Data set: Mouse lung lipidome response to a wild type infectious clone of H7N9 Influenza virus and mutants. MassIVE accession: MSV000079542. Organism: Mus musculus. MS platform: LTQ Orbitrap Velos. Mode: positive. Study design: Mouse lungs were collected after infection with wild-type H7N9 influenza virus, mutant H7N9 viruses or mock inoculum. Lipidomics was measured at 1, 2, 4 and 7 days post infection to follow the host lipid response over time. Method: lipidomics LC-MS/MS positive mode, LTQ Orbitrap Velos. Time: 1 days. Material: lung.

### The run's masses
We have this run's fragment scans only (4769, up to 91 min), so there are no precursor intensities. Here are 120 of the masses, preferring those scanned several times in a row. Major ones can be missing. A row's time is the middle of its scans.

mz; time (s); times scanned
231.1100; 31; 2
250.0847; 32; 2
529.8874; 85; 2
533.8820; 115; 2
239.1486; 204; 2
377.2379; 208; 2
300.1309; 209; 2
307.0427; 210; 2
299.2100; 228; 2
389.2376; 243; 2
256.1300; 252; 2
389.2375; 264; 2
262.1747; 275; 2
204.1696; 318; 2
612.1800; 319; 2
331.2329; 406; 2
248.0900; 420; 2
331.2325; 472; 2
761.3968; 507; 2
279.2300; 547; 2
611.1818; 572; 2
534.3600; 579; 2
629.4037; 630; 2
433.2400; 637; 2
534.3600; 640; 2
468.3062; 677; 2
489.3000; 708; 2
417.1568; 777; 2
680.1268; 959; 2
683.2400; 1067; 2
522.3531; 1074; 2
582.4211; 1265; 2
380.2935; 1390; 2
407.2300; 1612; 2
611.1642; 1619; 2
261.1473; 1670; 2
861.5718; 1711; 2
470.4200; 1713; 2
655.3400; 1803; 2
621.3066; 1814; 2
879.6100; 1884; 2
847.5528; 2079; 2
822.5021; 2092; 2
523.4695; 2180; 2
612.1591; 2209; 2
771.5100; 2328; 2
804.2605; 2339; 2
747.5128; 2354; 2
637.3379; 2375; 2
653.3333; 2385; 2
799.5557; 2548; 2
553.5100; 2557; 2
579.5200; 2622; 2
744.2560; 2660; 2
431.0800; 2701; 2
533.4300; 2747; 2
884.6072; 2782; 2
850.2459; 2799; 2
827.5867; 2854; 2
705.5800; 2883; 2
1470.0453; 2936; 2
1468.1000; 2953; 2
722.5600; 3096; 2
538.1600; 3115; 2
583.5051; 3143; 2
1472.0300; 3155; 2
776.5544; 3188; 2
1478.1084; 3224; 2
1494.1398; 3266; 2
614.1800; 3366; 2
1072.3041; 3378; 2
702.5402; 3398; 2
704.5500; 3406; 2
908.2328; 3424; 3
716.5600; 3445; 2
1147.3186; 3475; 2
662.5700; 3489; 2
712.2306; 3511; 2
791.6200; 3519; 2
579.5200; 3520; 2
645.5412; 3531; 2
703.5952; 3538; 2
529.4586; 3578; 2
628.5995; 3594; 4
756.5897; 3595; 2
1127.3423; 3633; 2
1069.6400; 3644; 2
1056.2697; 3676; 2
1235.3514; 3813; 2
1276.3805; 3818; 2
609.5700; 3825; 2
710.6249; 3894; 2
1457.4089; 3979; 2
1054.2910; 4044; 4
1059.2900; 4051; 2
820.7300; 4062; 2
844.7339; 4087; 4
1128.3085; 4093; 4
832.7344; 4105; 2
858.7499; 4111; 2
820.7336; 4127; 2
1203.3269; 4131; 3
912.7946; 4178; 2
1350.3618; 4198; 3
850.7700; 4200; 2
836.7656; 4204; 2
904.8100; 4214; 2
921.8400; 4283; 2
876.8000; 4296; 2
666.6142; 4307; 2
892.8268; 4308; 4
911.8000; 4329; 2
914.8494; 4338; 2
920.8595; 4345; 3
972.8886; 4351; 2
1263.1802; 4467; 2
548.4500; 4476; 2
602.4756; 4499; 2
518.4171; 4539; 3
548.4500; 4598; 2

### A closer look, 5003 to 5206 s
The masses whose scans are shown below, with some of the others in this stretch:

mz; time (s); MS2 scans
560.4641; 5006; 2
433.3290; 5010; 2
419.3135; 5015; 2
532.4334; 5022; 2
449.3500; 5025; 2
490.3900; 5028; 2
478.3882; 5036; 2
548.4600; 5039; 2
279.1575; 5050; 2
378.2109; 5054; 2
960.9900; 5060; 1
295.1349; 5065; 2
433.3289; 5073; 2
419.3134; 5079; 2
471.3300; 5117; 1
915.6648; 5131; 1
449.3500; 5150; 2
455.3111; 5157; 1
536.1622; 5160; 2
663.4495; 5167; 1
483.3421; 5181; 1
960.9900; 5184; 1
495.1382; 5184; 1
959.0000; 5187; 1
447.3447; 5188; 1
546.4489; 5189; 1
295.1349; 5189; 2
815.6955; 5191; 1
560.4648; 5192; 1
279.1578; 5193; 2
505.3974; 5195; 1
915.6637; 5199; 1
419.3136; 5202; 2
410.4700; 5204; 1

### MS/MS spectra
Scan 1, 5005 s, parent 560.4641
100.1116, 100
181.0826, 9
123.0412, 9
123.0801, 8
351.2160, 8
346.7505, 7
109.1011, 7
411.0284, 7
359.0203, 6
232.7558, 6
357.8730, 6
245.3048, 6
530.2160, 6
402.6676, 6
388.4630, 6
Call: The ion is C35H62NO4+. A better scan would help confirm this. (p = 0.96).
Peak formulas, by exact mass: 123.0801 C8H11O+; 109.1011 C8H13+; 100.1116 C6H14N+

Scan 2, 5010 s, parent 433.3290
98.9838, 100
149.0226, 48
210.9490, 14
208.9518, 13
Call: Ion formula probably C27H45O4+. Much of the strong signal is not assigned to this ion.

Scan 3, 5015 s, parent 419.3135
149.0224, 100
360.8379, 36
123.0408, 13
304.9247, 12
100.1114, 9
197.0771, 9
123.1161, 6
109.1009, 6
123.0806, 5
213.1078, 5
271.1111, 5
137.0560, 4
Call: [M+H]+ of C26H42O4; a weak lead is Diisononyl phthalate, CC(C)CCCCCCOC(=O)c1ccccc1C(=O)OCCCCCCC(C)C or something close to it. (p = 0.55).
Peak formulas, by exact mass: 149.0224 C8H5O3+; 123.1161 C9H15+; 123.0806 C8H11O+; 109.1009 C8H13+
Structure candidates for C26H42O4 [M+H]+, most likely first: Diisononyl phthalate, CC(C)CCCCCCOC(=O)c1ccccc1C(=O)OCCCCCCC(C)C: 0.50; other: 0.50

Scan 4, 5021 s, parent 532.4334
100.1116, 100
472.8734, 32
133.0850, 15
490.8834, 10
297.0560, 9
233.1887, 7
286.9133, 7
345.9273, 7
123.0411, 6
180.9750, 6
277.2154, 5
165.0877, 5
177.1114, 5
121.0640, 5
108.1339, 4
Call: Ion formula probably C33H58NO4+. A better scan would help confirm this. (p = 0.76).
Peak formulas, by exact mass: 277.2154 C18H29O2+; 233.1887 C16H25O+; 121.0640 C8H9O+; 100.1116 C6H14N+

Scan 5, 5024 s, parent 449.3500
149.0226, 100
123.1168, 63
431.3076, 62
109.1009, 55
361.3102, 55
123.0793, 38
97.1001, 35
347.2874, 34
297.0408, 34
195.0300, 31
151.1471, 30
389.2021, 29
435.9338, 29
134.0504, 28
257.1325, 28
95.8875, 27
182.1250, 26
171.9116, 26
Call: Small ions: 151.1471 C11H19+, 123.1168 C9H15+, 109.1009 C8H13+, 97.1001 C7H13+.

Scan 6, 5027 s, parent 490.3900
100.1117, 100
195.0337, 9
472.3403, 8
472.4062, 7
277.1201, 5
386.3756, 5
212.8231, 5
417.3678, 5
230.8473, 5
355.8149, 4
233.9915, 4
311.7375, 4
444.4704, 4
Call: Small ions: 100.1117 C6H14N+. Tentative formulas, best first: C27H56NO4S+, score 0.18.

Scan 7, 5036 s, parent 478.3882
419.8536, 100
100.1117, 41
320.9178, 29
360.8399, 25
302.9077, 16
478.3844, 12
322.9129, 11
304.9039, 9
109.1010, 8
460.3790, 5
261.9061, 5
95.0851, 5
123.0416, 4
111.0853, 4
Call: Small ions: 109.1010 C8H13+, 100.1117 C6H14N+.

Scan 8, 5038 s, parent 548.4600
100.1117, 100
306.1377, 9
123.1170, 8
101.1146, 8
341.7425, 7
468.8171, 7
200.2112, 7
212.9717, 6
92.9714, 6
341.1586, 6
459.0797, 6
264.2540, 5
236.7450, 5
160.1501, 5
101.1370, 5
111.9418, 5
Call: Small ions: 123.1170 C9H15+, 100.1117 C6H14N+.

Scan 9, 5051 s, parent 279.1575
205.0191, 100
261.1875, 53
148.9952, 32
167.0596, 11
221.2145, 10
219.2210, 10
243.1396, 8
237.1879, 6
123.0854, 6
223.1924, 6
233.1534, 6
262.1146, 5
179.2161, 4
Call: The ion is C16H23O4+. A better scan would help confirm this. Much of the strong signal is not assigned to this ion.

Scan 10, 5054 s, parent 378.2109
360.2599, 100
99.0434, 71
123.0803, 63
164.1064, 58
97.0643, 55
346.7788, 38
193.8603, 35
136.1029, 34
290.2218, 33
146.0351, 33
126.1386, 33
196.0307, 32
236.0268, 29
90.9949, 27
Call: Ion formula probably C17H32NO8+. This spectrum alone may not be enough to confirm it.

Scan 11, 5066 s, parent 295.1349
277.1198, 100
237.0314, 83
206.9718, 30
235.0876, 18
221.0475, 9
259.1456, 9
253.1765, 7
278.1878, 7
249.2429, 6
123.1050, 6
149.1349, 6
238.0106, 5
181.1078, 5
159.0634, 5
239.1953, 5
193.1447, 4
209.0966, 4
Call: Likely siloxane background ion. A better scan would help confirm this. (p = 0.93)

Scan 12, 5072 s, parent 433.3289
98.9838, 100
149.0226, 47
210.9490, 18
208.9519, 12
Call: Ion formula probably C27H45O4+. Much of the strong signal is not assigned to this ion.

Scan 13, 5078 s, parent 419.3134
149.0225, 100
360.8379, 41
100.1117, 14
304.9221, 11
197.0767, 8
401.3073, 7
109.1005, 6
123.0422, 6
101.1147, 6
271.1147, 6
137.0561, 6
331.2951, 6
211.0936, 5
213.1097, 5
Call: [M+H]+ of C26H42O4; a weak lead is Diisononyl phthalate, CC(C)CCCCCCOC(=O)c1ccccc1C(=O)OCCCCCCC(C)C or something close to it. (p = 0.55).
Peak formulas, by exact mass: 149.0225 C8H5O3+; 109.1005 C8H13+
Structure candidates for C26H42O4 [M+H]+, most likely first: Diisononyl phthalate, CC(C)CCCCCCOC(=O)c1ccccc1C(=O)OCCCCCCC(C)C: 0.49; other: 0.51

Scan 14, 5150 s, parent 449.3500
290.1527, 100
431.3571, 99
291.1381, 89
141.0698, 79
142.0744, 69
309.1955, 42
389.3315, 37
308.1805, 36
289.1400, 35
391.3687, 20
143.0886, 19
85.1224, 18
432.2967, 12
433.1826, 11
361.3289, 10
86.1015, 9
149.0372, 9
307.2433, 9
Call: Losses from the precursor: C2H4O2 to 389.3315. Small ions: 141.0698 C11H9+.

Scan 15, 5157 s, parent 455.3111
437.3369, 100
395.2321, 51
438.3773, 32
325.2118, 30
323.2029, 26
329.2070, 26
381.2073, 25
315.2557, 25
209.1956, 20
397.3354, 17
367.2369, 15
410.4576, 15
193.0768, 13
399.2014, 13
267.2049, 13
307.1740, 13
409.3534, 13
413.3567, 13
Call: Ion formula probably C27H44NaO4+. A better scan would help confirm this.

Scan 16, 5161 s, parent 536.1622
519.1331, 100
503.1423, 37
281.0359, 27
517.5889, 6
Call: Likely siloxane background ion. A better scan would help confirm this. (p = 0.93)

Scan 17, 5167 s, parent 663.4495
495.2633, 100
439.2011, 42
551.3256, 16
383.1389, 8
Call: [M+H]+ of C42H63O4P; probably Tris(2,4-di-tert-butylphenyl)phosphate, CC(C)(C)c1ccc(OP(=O)(Oc2ccc(C(C)(C)C)cc2C(C)(C)C)Oc2ccc(C(C)(C)C)cc2C(C)(C)C)c(C(C)(C)C)c1 or a near isomer. (p = 0.83).
Peak formulas, by exact mass: 551.3256 C34H48O4P+; 495.2633 C30H40O4P+; 439.2011 C26H32O4P+; 383.1389 C22H24O4P+
Structure candidates for C42H63O4P [M+H]+, most likely first: Tris(2,4-di-tert-butylphenyl)phosphate, CC(C)(C)c1ccc(OP(=O)(Oc2ccc(C(C)(C)C)cc2C(C)(C)C)Oc2ccc(C(C)(C)C)cc2C(C)(C)C)c(C(C)(C)C)c1: 0.43; tris(3,5-ditert-butylphenyl) phosphate, CC(C)(C)c1cc(OP(=O)(Oc2cc(C(C)(C)C)cc(C(C)(C)C)c2)Oc2cc(C(C)(C)C)cc(C(C)(C)C)c2)cc(C(C)(C)C)c1: 0.03; other: 0.54

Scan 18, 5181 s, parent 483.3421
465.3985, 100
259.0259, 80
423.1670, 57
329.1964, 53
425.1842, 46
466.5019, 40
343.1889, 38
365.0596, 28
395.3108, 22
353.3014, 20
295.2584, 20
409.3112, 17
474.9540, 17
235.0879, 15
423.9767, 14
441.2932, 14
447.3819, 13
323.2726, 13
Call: Ion formula probably C29H48NaO4+. This ion alone may not settle the call.

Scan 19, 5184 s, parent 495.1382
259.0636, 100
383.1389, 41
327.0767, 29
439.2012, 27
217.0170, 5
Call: Tentative formulas, best first: C20H28N2NaO9S+, score 0.13.

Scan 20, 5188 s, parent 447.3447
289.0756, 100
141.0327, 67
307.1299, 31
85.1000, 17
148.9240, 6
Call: Ion formula probably C28H47O4+. A better scan would help confirm this. Much of the strong signal is not assigned to this ion.

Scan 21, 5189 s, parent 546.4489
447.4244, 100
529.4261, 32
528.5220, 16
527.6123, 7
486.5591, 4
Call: Ion formula probably C34H60NO4+. A better scan would help confirm this.

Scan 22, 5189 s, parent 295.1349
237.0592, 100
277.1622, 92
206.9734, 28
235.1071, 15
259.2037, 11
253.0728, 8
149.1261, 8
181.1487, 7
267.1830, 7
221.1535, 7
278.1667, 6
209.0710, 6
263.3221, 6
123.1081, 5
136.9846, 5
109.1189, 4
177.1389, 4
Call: Likely siloxane background ion. A better scan would help confirm this. (p = 0.93)

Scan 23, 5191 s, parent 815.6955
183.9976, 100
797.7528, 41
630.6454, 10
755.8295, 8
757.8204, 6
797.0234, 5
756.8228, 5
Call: Ion formula probably C47H96N2O6P+. Much of the strong signal is not assigned to this ion.

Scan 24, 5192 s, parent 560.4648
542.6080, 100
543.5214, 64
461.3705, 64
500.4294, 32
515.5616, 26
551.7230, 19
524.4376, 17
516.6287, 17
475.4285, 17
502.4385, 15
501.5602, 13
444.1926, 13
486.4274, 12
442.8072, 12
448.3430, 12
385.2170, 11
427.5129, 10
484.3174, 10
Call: Ion formula probably C35H62NO4+. A better scan would help confirm this. Much of the strong signal is not assigned to this ion.

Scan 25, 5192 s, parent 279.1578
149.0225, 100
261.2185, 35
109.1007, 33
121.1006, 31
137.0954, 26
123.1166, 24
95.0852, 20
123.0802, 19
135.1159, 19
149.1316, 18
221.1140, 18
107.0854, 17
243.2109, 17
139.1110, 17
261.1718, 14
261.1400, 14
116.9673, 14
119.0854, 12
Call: C16H23O4+; most likely C16H22O4 as [M+H]+. No structure assigned. (p = 0.93).
Peak formulas, by exact mass: 149.1316 C11H17+; 149.0225 C8H5O3+; 139.1110 C9H15O+; 137.0954 C9H13O+; 135.1159 C10H15+; 123.1166 C9H15+; 123.0802 C8H11O+; 121.1006 C9H13+; 119.0854 C9H11+; 109.1007 C8H13+; 107.0854 C8H11+; 95.0852 C7H11+
Structure candidates for C16H22O4 [M+H]+, most likely first: Dibutyl phthalate, CCCCOC(=O)c1ccccc1C(=O)OCCCC: 0.20; Diisobutyl phthalate, CC(C)COC(=O)c1ccccc1C(=O)OCC(C)C: 0.11; MEHP, CCCCC(CC)COC(=O)c1ccccc1C(=O)O: 0.06; Octyl hydrogen phthalate, CCCCCCCCOC(=O)c1ccccc1C(=O)O: 0.04; other: 0.59

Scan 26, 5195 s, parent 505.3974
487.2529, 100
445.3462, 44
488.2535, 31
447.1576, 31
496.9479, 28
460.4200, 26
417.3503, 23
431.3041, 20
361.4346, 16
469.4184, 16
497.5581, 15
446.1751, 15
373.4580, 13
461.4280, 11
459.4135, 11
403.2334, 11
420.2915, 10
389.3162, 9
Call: Ion formula probably C30H53N2O4+. A better scan would help confirm this. Much of the strong signal is not assigned to this ion.

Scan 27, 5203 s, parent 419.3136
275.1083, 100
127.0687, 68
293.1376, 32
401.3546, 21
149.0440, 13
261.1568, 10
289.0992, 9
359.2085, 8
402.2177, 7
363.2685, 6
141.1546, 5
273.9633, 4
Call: Ion formula probably C26H43O4+. Much of the strong signal is not assigned to this ion.

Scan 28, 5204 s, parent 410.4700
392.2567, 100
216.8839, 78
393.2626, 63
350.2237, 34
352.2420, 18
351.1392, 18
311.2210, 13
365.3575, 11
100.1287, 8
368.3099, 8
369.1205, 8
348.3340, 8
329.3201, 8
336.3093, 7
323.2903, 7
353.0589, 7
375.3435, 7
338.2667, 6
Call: Ion formula probably C28H60N+.

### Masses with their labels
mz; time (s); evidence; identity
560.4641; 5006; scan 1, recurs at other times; probably C35H62NO4+ (perhaps background, or a peak's tail)
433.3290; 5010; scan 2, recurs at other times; tentatively C27H45O4+ (the spectrum may be mixed) (perhaps background, or a peak's tail)
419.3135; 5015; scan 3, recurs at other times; tentatively Diisononyl phthalate or an isomer, C26H42O4 [M+H]+, usually a lab contaminant (perhaps background, or a peak's tail)
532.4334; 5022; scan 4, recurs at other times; tentatively C33H58NO4+ (perhaps background, or a peak's tail)
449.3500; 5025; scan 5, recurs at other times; unassigned (perhaps background, or a peak's tail)
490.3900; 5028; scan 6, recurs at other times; unassigned (perhaps background, or a peak's tail)
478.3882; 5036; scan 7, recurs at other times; unassigned (perhaps background, or a peak's tail)
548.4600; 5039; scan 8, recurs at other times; unassigned (perhaps background, or a peak's tail)
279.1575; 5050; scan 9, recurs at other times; probably C16H23O4+ (the spectrum may be mixed) (perhaps background, or a peak's tail)
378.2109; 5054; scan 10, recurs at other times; tentatively C17H32NO8+ (perhaps background, or a peak's tail)
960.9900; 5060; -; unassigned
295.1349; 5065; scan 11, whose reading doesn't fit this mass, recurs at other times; unassigned (perhaps background, or a peak's tail)
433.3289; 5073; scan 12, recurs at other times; tentatively C27H45O4+ (the spectrum may be mixed) (perhaps background, or a peak's tail)
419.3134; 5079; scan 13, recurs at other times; tentatively Diisononyl phthalate or an isomer, C26H42O4 [M+H]+, usually a lab contaminant (perhaps background, or a peak's tail)
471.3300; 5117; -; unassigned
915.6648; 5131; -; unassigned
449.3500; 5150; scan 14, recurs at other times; unassigned (perhaps background, or a peak's tail)
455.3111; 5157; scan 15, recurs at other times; tentatively C27H44NaO4+ (perhaps background, or a peak's tail)
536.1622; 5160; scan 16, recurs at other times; probably a siloxane background ion (perhaps background, or a peak's tail)
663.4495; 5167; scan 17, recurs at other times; likely Tris(2,4-di-tert-butylphenyl)phosphate or an isomer, C42H63O4P [M+H]+, usually a lab contaminant (perhaps background, or a peak's tail)
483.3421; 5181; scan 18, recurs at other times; tentatively C29H48NaO4+ (perhaps background, or a peak's tail)
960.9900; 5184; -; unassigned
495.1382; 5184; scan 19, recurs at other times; unassigned (perhaps background, or a peak's tail)
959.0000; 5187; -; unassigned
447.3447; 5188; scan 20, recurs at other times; tentatively C28H47O4+ (the spectrum may be mixed) (perhaps background, or a peak's tail)
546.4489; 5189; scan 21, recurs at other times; tentatively C34H60NO4+ (perhaps background, or a peak's tail)
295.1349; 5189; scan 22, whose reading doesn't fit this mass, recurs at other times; unassigned (perhaps background, or a peak's tail)
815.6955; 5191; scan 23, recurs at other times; tentatively C47H96N2O6P+ (the spectrum may be mixed) (perhaps background, or a peak's tail)
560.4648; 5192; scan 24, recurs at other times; tentatively C35H62NO4+ (the spectrum may be mixed) (perhaps background, or a peak's tail)
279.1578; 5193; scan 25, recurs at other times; probably C16H22O4 [M+H]+ (perhaps background, or a peak's tail)
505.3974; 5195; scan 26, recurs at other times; tentatively C30H53N2O4+ (the spectrum may be mixed) (perhaps background, or a peak's tail)
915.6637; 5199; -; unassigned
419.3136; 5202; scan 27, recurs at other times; tentatively C26H43O4+ (the spectrum may be mixed) (perhaps background, or a peak's tail)
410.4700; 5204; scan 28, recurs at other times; tentatively C28H60N+ (perhaps background, or a peak's tail)